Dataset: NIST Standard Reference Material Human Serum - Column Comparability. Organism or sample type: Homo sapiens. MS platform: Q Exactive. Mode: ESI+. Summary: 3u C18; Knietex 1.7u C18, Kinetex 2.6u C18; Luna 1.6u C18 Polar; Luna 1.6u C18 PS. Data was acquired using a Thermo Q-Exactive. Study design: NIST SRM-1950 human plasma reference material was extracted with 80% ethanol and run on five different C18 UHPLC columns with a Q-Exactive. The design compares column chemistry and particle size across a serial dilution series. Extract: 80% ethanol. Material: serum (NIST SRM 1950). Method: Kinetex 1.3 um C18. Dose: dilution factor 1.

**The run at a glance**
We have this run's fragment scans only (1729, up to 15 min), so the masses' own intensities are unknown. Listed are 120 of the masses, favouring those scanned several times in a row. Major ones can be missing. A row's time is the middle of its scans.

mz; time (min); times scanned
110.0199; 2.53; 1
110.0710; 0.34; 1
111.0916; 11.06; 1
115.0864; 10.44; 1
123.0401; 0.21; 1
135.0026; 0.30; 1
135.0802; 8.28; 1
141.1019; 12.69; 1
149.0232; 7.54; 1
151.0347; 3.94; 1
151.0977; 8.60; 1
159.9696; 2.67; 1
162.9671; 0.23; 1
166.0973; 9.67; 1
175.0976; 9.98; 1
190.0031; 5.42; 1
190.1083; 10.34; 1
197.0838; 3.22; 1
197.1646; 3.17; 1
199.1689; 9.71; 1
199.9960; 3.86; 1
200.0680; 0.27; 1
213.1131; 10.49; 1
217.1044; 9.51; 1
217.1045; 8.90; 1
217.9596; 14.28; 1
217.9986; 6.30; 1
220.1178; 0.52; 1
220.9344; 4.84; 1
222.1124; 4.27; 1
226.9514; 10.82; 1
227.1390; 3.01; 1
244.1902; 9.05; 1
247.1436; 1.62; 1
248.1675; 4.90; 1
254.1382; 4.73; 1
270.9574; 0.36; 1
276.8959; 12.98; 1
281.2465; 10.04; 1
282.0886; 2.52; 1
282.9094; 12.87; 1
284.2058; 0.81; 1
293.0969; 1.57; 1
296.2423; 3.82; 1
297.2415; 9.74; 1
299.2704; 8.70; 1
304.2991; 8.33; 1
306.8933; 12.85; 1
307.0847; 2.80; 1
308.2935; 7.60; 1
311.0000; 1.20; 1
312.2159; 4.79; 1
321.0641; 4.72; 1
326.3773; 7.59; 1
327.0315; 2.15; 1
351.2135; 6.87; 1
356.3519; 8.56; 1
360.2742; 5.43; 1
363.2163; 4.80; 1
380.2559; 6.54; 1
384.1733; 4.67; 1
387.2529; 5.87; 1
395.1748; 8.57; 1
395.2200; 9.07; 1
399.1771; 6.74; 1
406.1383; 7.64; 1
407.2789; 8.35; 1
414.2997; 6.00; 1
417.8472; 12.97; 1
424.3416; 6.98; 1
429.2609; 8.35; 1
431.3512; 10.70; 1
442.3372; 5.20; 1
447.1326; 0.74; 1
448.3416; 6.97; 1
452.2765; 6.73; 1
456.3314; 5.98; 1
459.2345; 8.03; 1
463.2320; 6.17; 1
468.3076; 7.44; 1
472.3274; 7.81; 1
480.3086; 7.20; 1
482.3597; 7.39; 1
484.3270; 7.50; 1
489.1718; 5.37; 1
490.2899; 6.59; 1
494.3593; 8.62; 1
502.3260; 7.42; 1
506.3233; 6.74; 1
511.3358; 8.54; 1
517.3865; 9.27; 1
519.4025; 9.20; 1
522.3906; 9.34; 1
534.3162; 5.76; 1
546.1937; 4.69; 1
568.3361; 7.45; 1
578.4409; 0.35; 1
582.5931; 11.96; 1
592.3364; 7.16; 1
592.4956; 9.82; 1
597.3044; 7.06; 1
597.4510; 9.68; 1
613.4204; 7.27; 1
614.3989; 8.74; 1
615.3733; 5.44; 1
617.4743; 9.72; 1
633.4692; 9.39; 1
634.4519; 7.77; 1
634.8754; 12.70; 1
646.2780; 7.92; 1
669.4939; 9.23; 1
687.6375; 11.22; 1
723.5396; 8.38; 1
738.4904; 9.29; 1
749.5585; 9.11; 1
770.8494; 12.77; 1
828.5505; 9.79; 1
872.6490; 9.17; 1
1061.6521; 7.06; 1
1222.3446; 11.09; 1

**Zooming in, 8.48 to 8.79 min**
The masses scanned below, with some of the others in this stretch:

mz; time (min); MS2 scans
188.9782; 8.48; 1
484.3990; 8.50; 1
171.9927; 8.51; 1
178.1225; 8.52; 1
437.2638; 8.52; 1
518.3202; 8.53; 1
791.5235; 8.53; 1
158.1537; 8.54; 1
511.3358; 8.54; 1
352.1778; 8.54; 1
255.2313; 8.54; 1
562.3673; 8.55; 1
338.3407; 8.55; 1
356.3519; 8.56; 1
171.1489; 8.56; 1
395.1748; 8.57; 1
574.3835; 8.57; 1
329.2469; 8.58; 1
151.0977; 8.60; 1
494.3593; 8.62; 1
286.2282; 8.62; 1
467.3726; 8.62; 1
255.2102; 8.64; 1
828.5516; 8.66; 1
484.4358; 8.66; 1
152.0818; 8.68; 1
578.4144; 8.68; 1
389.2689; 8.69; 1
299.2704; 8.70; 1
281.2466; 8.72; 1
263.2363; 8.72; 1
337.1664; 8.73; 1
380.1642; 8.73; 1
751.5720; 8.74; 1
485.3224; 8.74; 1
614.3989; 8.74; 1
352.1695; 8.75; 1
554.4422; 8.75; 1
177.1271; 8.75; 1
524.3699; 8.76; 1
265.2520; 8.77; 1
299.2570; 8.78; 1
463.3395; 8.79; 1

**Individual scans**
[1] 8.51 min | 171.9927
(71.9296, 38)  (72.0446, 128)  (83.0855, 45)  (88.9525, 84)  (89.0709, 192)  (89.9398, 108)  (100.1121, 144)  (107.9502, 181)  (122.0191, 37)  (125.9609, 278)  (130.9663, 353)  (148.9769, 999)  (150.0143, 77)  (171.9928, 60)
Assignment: Likely inorganic or metal-containing ion. (p = 0.80)

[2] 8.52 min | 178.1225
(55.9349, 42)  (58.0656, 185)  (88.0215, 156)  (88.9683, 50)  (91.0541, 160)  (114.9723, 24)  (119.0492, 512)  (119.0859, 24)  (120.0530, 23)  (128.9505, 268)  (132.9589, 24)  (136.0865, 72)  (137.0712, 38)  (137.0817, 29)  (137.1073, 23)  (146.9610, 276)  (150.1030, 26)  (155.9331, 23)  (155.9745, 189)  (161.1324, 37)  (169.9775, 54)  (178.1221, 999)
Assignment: The ion is C11H16NO+.

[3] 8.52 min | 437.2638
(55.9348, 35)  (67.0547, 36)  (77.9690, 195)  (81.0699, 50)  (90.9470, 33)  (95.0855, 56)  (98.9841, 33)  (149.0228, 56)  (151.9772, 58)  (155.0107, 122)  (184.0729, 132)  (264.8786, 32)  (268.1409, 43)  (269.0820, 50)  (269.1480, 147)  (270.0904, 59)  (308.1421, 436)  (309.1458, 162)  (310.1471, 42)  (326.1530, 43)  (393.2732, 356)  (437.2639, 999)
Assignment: Precursor loses CO2 to 393.2732. Low-mass fragments fit 95.0855 C7H11+, 81.0699 C6H9+, 67.0547 C5H7+.

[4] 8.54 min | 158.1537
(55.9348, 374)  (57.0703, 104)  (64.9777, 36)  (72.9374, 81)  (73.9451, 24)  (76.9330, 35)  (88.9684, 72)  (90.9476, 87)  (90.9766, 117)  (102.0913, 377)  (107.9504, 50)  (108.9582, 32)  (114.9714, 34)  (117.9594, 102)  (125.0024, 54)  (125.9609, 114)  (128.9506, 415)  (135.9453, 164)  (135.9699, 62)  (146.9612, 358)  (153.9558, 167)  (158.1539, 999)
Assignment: Ion C9H20NO+, likely [M+H]+ of C9H19NO; structure open. Some main peaks are unassigned, so the spectrum may be mixed.

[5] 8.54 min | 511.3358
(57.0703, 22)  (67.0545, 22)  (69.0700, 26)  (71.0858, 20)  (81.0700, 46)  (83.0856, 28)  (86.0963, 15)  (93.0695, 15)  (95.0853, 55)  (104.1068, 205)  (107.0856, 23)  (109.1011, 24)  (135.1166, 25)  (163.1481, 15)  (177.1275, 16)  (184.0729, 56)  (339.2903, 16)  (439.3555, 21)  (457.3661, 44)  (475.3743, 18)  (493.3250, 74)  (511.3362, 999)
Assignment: Precursor loses H2O to 493.3250. Formula candidates: C27H47N2O7+, score 0.60. If right, neutral C27H46N2O7, [M+H]+. If C27H47N2O7+: fragment formulas: 493.3250 C27H45N2O6+, 339.2903 C21H39O3+, 177.1275 C12H17O+, 163.1481 C12H19+, 135.1166 C10H15+, 109.1011 C8H13+, 107.0856 C8H11+, 104.1068 C5H14NO+, 95.0853 C7H11+, 93.0695 C7H9+, 86.0963 C5H12N+, 83.0856 C6H11+, 81.0700 C6H9+, 71.0858 C5H11+, 69.0700 C5H9+, 67.0545 C5H7+, 57.0703 C4H9+.

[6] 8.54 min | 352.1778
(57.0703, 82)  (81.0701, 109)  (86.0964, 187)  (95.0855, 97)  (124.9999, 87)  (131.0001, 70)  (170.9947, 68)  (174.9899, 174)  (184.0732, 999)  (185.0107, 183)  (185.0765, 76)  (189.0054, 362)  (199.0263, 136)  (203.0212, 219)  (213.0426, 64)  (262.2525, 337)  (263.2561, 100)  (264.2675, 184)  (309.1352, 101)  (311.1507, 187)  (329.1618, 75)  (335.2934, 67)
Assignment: Low-mass fragments fit 95.0855 C7H11+, 86.0964 C5H12N+, 81.0701 C6H9+, 57.0703 C4H9+.

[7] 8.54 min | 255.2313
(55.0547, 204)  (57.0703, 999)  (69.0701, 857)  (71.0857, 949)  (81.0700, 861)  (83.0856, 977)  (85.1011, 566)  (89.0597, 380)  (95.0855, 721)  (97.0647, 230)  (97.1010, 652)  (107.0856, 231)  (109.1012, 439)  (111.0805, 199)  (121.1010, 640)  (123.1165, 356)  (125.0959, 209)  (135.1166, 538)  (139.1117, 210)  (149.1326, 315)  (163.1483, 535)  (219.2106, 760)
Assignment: The ion is C16H31O2+. (p = 1.00).
Annotated peaks: 219.2106: C16H27+ (loss of 2 H2O) | 139.1117: C9H15O+ (loss of C7H16O) | 135.1166: C10H15+ | 125.0959: C8H13O+ (loss of C8H18O) | 123.1165: C9H15+ (loss of C7H16O2) | 121.1010: C9H13+ | 111.0805: C7H11O+ (loss of C9H20O) | 109.1012: C8H13+ (loss of C8H18O2) | 107.0856: C8H11+ | 97.1010: C7H13+ (loss of C9H18O2) | 97.0647: C6H9O+ (loss of C10H22O) | 95.0855: C7H11+ (loss of C9H20O2) | 85.1011: C6H13+ (loss of C10H18O2) | 83.0856: C6H11+ (loss of C10H20O2) | 81.0700: C6H9+ (loss of C10H22O2) | 71.0857: C5H11+ (loss of C11H20O2) | 69.0701: C5H9+ (loss of C11H22O2) | 57.0703: C4H9+ (loss of C12H22O2) | 55.0547: C4H7+

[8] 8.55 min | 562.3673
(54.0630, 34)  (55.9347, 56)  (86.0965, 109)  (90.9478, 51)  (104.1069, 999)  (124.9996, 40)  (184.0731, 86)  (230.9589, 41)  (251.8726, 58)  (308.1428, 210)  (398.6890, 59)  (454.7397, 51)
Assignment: Low-mass fragments fit 104.1069 C5H14NO+, 86.0965 C5H12N+. Possible markers: 104.1069 (choline).

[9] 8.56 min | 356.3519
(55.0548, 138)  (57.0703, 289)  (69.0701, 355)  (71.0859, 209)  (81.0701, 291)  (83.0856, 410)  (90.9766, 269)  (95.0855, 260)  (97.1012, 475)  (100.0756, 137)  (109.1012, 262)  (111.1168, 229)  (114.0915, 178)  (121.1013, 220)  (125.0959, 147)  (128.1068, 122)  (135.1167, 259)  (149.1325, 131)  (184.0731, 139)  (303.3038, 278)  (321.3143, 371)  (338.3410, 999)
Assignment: The ion is C22H46NO2+. (p = 1.00).
Annotated peaks: 338.3410: C22H44NO+ (loss of H2O) | 321.3143: C22H41O+ (loss of H2O + NH3) | 303.3038: C22H39+ (loss of 2 H2O + NH3) | 149.1325: C11H17+ | 135.1167: C10H15+ | 128.1068: C7H14NO+ | 125.0959: C8H13O+ | 121.1013: C9H13+ | 114.0915: C6H12NO+ | 111.1168: C8H15+ | 109.1012: C8H13+ | 100.0756: C5H10NO+ | 97.1012: C7H13+ | 95.0855: C7H11+ | 83.0856: C6H11+ | 81.0701: C6H9+ | 71.0859: C5H11+ | 69.0701: C5H9+ | 57.0703: C4H9+ | 55.0548: C4H7+

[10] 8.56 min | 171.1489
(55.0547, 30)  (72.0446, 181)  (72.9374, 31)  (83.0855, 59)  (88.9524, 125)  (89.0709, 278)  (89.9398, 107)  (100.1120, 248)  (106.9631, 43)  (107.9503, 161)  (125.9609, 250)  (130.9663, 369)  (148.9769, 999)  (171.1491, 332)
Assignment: Tentative composition C9H19N2O+. Some main peaks are unassigned, so the spectrum may be mixed.

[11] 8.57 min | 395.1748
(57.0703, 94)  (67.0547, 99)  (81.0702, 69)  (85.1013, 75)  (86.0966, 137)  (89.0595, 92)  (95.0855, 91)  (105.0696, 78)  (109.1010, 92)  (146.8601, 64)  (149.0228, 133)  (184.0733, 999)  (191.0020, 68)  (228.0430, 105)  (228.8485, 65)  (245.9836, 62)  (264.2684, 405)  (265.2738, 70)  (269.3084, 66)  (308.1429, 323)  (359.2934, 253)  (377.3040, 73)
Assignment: Low-mass fragments fit 109.1010 C8H13+, 105.0696 C8H9+, 95.0855 C7H11+, 89.0595 C4H9O2+, 86.0966 C5H12N+, 85.1013 C6H13+, 81.0702 C6H9+, 67.0547 C5H7+, 57.0703 C4H9+.

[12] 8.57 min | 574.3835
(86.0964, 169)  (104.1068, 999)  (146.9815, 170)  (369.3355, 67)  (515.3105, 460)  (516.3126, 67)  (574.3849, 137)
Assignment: Ion C28H58NNaO7P+, likely [M+Na]+ of C28H58NO7P; structure open. (p = 1.00). Likely class: Glycerophospholipids.
Annotated peaks: 574.3849: precursor | 515.3105: C25H49NaO7P+ (loss of C3H9N) | 369.3355: C23H45O3+ | 146.9815: C2H5NaO4P+ | 104.1068: C5H14NO+ | 86.0964: C5H12N+

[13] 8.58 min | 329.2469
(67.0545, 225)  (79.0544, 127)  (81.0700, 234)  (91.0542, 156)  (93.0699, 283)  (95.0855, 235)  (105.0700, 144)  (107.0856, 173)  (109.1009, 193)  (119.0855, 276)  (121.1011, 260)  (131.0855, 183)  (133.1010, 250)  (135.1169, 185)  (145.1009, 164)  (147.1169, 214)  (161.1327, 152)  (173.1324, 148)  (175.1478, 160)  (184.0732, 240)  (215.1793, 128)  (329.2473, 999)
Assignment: The ion is best explained as C22H33O2+.
Annotated peaks: 329.2473: precursor | 215.1793: C16H23+ (loss of C6H10O2) | 175.1478: C13H19+ (loss of C9H14O2) | 173.1324: C13H17+ (loss of C9H16O2) | 161.1327: C12H17+ (loss of C10H16O2) | 147.1169: C11H15+ (loss of C11H18O2) | 145.1009: C11H13+ (loss of C11H20O2) | 135.1169: C10H15+ (loss of C12H18O2) | 133.1010: C10H13+ (loss of C12H20O2) | 131.0855: C10H11+ (loss of C12H22O2) | 121.1011: C9H13+ | 119.0855: C9H11+ | 109.1009: C8H13+ | 107.0856: C8H11+ | 105.0700: C8H9+ | 95.0855: C7H11+ | 93.0699: C7H9+ | 91.0542: C7H7+ | 81.0700: C6H9+ | 79.0544: C6H7+ | 67.0545: C5H7+

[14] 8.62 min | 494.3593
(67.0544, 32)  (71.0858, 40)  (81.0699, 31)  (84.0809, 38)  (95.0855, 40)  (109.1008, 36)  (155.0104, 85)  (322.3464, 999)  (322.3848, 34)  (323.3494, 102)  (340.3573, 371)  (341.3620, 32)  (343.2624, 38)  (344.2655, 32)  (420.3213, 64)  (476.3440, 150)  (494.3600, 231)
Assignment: Tentative: LPE O-20:1 (C25H52NO6P, [M+H]+).
Annotated peaks: 494.3600: precursor | 340.3573: C22H46NO+ (loss of C3H7O5P) | 322.3464: C22H44N+ (loss of C3H9O6P) | 155.0104: C3H8O5P+

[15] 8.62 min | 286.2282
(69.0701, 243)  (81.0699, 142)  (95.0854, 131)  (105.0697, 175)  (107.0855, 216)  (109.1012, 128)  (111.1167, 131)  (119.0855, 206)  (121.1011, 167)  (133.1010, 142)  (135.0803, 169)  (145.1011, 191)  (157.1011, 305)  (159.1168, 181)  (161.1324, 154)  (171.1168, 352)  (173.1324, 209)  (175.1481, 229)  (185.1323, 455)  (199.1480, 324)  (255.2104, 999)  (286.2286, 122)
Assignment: Low-mass fragments fit 173.1324 C13H17+, 171.1168 C13H15+, 161.1324 C12H17+, 159.1168 C12H15+, 157.1011 C12H13+, 145.1011 C11H13+, 133.1010 C10H13+, 121.1011 C9H13+, 119.0855 C9H11+, 111.1167 C8H15+, 109.1012 C8H13+, 107.0855 C8H11+, 105.0697 C8H9+, 95.0854 C7H11+, 81.0699 C6H9+, 69.0701 C5H9+.

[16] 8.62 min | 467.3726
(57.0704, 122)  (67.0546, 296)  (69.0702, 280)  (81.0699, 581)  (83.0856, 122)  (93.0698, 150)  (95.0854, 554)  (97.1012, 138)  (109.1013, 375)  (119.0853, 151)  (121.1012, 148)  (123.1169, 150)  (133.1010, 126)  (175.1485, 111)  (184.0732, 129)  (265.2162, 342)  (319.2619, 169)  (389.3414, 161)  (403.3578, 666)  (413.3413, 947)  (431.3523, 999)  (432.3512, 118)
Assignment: Ion C28H51O5+, likely [M+H]+ of C28H50O5; structure open. (p = 0.82).
Annotated peaks: 431.3523: C28H47O3+ (loss of 2 H2O) | 413.3413: C28H45O2+ (loss of 3 H2O) | 403.3578: C27H47O2+ (loss of CH2O2 + H2O) | 389.3414: C26H45O2+ (loss of C2H6O3) | 319.2619: C21H35O2+ (loss of C7H16O3) | 265.2162: C17H29O2+ | 175.1485: C13H19+ | 133.1010: C10H13+ | 123.1169: C9H15+ | 121.1012: C9H13+ | 119.0853: C9H11+ | 109.1013: C8H13+ | 97.1012: C7H13+ | 95.0854: C7H11+ | 93.0698: C7H9+ | 83.0856: C6H11+ | 81.0699: C6H9+ | 69.0702: C5H9+ | 67.0546: C5H7+ | 57.0704: C4H9+

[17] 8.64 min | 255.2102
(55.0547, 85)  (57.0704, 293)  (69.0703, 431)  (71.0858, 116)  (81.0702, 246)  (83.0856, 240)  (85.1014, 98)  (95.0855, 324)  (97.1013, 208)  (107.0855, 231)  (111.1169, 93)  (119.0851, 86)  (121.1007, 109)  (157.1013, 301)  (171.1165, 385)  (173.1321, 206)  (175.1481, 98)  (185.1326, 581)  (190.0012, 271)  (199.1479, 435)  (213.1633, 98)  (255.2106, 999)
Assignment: The ion is C19H27+. (p = 0.99).
Annotated peaks: 255.2106: precursor | 213.1633: C16H21+ (loss of C3H6) | 199.1479: C15H19+ (loss of C4H8) | 185.1326: C14H17+ (loss of C5H10) | 175.1481: C13H19+ (loss of C6H8) | 173.1321: C13H17+ (loss of C6H10) | 171.1165: C13H15+ (loss of C6H12) | 157.1013: C12H13+ (loss of C7H14) | 121.1007: C9H13+ (loss of C10H14) | 119.0851: C9H11+ (loss of C10H16) | 111.1169: C8H15+ (loss of C11H12) | 107.0855: C8H11+ (loss of C11H16) | 97.1013: C7H13+ (loss of C12H14) | 95.0855: C7H11+ (loss of C12H16) | 85.1014: C6H13+ (loss of C13H14) | 83.0856: C6H11+ (loss of C13H16) | 81.0702: C6H9+ (loss of C13H18) | 71.0858: C5H11+ (loss of C14H16) | 69.0703: C5H9+ (loss of C14H18) | 57.0704: C4H9+ (loss of C15H18) | 55.0547: C4H7+

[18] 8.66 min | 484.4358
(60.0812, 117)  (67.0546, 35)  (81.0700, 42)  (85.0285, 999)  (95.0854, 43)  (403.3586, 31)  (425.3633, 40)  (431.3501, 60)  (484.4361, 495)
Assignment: Fragments are those of a acylcarnitine. Mass fits CAR 22:0, C29H57NO4, as [M+H]+.
Annotated peaks: 484.4361: precursor | 95.0854: C7H11+ | 85.0285: C4H5O2+ | 81.0700: C6H9+ | 60.0812: C3H10N+

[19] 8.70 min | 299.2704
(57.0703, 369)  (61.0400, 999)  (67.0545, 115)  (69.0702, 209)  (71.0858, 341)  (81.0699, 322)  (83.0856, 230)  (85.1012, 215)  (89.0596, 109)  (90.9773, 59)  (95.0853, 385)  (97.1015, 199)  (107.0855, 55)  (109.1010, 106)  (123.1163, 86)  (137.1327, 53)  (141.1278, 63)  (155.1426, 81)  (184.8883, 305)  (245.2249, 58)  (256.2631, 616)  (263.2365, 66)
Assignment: Ion C17H35N2O2+, likely [M+H]+ of C17H34N2O2; structure open. (p = 0.88).
Structure candidates for C17H34N2O2 [M+H]+, most likely first: N-carbamoylhexadecanamide, CCCCCCCCCCCCCCCC(=O)NC(N)=O (27%) | none of these (73%)
Annotated peaks: 256.2631: C16H34NO+ (loss of HNCO) | 155.1426: C10H19O+ (loss of C7H16N2O) | 141.1278: C9H17O+ (loss of C8H18N2O) | 137.1327: C10H17+ (loss of C7H18N2O2) | 123.1163: C9H15+ (loss of C8H20N2O2) | 109.1010: C8H13+ (loss of C9H22N2O2) | 107.0855: C8H11+ | 97.1015: C7H13+ | 95.0853: C7H11+ | 85.1012: C6H13+ | 83.0856: C6H11+ | 81.0699: C6H9+ | 71.0858: C5H11+ | 69.0702: C5H9+ | 67.0545: C5H7+ | 57.0703: C4H9+

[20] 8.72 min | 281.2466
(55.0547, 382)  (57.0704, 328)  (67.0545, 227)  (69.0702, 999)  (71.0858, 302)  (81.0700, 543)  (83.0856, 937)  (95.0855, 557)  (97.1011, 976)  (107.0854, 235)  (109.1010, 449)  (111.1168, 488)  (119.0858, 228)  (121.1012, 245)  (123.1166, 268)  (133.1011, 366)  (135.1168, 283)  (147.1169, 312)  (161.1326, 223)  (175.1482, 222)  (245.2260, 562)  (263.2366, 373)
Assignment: The ion is C18H33O2+. (p = 1.00). Likely class: Fatty Acyls.
Annotated peaks: 263.2366: C18H31O+ (loss of H2O) | 245.2260: C18H29+ (loss of 2 H2O) | 147.1169: C11H15+ | 135.1168: C10H15+ (loss of C8H18O2) | 133.1011: C10H13+ | 123.1166: C9H15+ (loss of C9H18O2) | 121.1012: C9H13+ (loss of C9H20O2) | 119.0858: C9H11+ | 111.1168: C8H15+ (loss of C10H18O2) | 109.1010: C8H13+ (loss of C10H20O2) | 107.0854: C8H11+ (loss of C10H22O2) | 97.1011: C7H13+ (loss of C11H20O2) | 95.0855: C7H11+ (loss of C11H22O2) | 83.0856: C6H11+ (loss of C12H22O2) | 81.0700: C6H9+ | 71.0858: C5H11+ | 69.0702: C5H9+ | 67.0545: C5H7+ | 57.0704: C4H9+ | 55.0547: C4H7+

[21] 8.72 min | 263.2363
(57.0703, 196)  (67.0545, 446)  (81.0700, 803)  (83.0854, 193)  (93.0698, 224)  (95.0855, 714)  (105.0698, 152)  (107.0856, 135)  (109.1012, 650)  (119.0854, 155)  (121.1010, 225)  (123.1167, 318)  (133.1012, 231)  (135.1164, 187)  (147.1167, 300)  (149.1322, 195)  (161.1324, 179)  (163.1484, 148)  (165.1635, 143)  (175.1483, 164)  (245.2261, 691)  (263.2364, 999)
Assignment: The ion is C18H31O+. (p = 1.00). Likely class: Fatty Acyls.
Annotated peaks: 263.2364: precursor | 245.2261: C18H29+ (loss of H2O) | 175.1483: C13H19+ (loss of C5H12O) | 165.1635: C12H21+ (loss of C6H10O) | 163.1484: C12H19+ (loss of C6H12O) | 161.1324: C12H17+ (loss of C6H14O) | 149.1322: C11H17+ (loss of C7H14O) | 147.1167: C11H15+ (loss of C7H16O) | 135.1164: C10H15+ (loss of C8H16O) | 133.1012: C10H13+ (loss of C8H18O) | 123.1167: C9H15+ (loss of C9H16O) | 121.1010: C9H13+ (loss of C9H18O) | 119.0854: C9H11+ (loss of C9H20O) | 109.1012: C8H13+ (loss of C10H18O) | 107.0856: C8H11+ (loss of C10H20O) | 105.0698: C8H9+ (loss of C10H22O) | 95.0855: C7H11+ (loss of C11H20O) | 93.0698: C7H9+ (loss of C11H22O) | 83.0854: C6H11+ (loss of C12H20O) | 81.0700: C6H9+ (loss of C12H22O) | 67.0545: C5H7+ (loss of C13H24O) | 57.0703: C4H9+

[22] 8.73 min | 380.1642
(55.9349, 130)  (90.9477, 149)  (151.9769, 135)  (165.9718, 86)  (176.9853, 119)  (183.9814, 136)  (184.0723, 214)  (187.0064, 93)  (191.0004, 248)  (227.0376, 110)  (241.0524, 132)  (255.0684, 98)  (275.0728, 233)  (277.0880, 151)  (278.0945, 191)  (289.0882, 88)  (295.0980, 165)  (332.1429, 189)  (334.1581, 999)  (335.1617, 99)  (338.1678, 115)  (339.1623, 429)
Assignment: Probably not a sample metabolite as such: iron adduct ion, FeC16H35NO3Cl+. (p = 0.86)

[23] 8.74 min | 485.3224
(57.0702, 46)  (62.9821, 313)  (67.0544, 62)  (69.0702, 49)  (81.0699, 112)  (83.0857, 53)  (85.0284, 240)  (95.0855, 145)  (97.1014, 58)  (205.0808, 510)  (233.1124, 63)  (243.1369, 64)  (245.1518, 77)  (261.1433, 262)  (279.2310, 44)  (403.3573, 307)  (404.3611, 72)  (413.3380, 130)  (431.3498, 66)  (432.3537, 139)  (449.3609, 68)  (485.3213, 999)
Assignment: Low-mass fragments fit 97.1014 C7H13+, 95.0855 C7H11+, 85.0284 C4H5O2+, 83.0857 C6H11+, 81.0699 C6H9+, 69.0702 C5H9+, 67.0544 C5H7+, 57.0702 C4H9+.

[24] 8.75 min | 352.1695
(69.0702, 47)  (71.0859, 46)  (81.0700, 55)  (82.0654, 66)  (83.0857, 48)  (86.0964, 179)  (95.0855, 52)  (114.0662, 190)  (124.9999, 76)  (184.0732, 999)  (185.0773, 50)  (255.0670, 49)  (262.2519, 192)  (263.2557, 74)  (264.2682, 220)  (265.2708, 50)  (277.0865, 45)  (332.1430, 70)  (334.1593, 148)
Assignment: Precursor loses H2O to 334.1593. Low-mass fragments fit 114.0662 C4H8N3O+, 95.0855 C7H11+, 86.0964 C5H12N+, 82.0654 C5H8N+, 81.0700 C6H9+.

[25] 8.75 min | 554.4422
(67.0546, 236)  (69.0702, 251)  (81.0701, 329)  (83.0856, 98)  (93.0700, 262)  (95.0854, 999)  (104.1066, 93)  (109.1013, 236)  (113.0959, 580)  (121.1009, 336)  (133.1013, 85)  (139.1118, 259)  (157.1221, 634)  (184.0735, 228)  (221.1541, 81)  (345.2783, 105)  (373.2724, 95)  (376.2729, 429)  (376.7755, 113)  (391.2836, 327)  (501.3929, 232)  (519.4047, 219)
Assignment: Precursor loses H2O + NH3 to 519.4047. Low-mass fragments fit 157.1221 C9H17O2+, 139.1118 C9H15O+, 133.1013 C10H13+, 121.1009 C9H13+, 113.0959 C7H13O+, 109.1013 C8H13+, 104.1066 C5H14NO+, 95.0854 C7H11+, 93.0700 C7H9+, 83.0856 C6H11+, 81.0701 C6H9+, 69.0702 C5H9+, 67.0546 C5H7+.

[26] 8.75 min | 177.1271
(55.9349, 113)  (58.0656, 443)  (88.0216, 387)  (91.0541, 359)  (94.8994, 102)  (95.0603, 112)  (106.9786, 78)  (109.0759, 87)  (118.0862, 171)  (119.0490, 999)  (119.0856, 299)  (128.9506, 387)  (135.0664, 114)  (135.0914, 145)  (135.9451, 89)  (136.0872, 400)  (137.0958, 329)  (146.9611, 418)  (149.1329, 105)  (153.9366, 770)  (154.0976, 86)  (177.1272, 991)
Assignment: Tentative composition C12H17O+.

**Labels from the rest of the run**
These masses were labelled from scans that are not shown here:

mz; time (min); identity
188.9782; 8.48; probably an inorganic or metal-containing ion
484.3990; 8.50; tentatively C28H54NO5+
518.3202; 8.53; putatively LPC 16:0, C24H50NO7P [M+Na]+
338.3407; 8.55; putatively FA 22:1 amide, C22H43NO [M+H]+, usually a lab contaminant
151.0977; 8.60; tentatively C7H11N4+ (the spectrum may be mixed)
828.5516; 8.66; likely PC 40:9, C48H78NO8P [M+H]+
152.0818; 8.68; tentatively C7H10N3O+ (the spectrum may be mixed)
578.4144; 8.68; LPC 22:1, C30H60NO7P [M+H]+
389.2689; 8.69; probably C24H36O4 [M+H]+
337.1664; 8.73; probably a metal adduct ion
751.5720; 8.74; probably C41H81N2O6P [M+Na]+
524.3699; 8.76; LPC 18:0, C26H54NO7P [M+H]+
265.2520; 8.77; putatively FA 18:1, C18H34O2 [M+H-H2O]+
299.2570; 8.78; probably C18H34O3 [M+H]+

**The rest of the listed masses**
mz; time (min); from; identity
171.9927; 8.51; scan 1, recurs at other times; probably an inorganic or metal-containing ion (perhaps background, or a peak's tail)
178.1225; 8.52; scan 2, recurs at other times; probably C11H16NO+ (perhaps background, or a peak's tail)
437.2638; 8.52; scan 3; no label
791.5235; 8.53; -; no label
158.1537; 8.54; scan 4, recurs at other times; probably C9H19NO [M+H]+ (the spectrum may be mixed) (perhaps background, or a peak's tail)
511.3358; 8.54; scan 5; no label
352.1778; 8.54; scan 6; no label
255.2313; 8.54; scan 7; C16H31O2+
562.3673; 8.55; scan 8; no label
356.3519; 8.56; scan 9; C22H46NO2+
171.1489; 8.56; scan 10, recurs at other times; tentatively C9H19N2O+ (the spectrum may be mixed) (perhaps background, or a peak's tail)
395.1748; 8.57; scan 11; no label
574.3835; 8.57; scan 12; probably C28H58NO7P [M+Na]+
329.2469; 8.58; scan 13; C22H33O2+
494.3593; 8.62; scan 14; tentatively LPE O-20:1 or an isomer, C25H52NO6P [M+H]+
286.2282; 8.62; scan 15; no label
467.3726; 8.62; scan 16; probably C28H50O5 [M+H]+
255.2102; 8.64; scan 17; C19H27+
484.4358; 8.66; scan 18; CAR 22:0, C29H57NO4 [M+H]+
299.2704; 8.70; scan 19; probably C17H34N2O2 [M+H]+
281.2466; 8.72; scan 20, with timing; probably [M+H-H2O]+ of the molecule that gives 299.2570 (C18H34O3)
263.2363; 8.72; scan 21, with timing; probably [M+H-2H2O]+ of the molecule that gives 299.2570 (C18H34O3)
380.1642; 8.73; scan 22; probably an iron adduct ion
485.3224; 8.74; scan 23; no label
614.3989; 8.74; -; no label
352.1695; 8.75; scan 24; no label
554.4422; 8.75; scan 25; no label
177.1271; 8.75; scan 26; tentatively C12H17O+
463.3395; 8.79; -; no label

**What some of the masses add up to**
- At 8.78 min, 3 masses probably come from one molecule, C18H34O3: 299.2570 [M+H]+, 281.2466 [M+H-H2O]+ and 263.2363 [M+H-2H2O]+.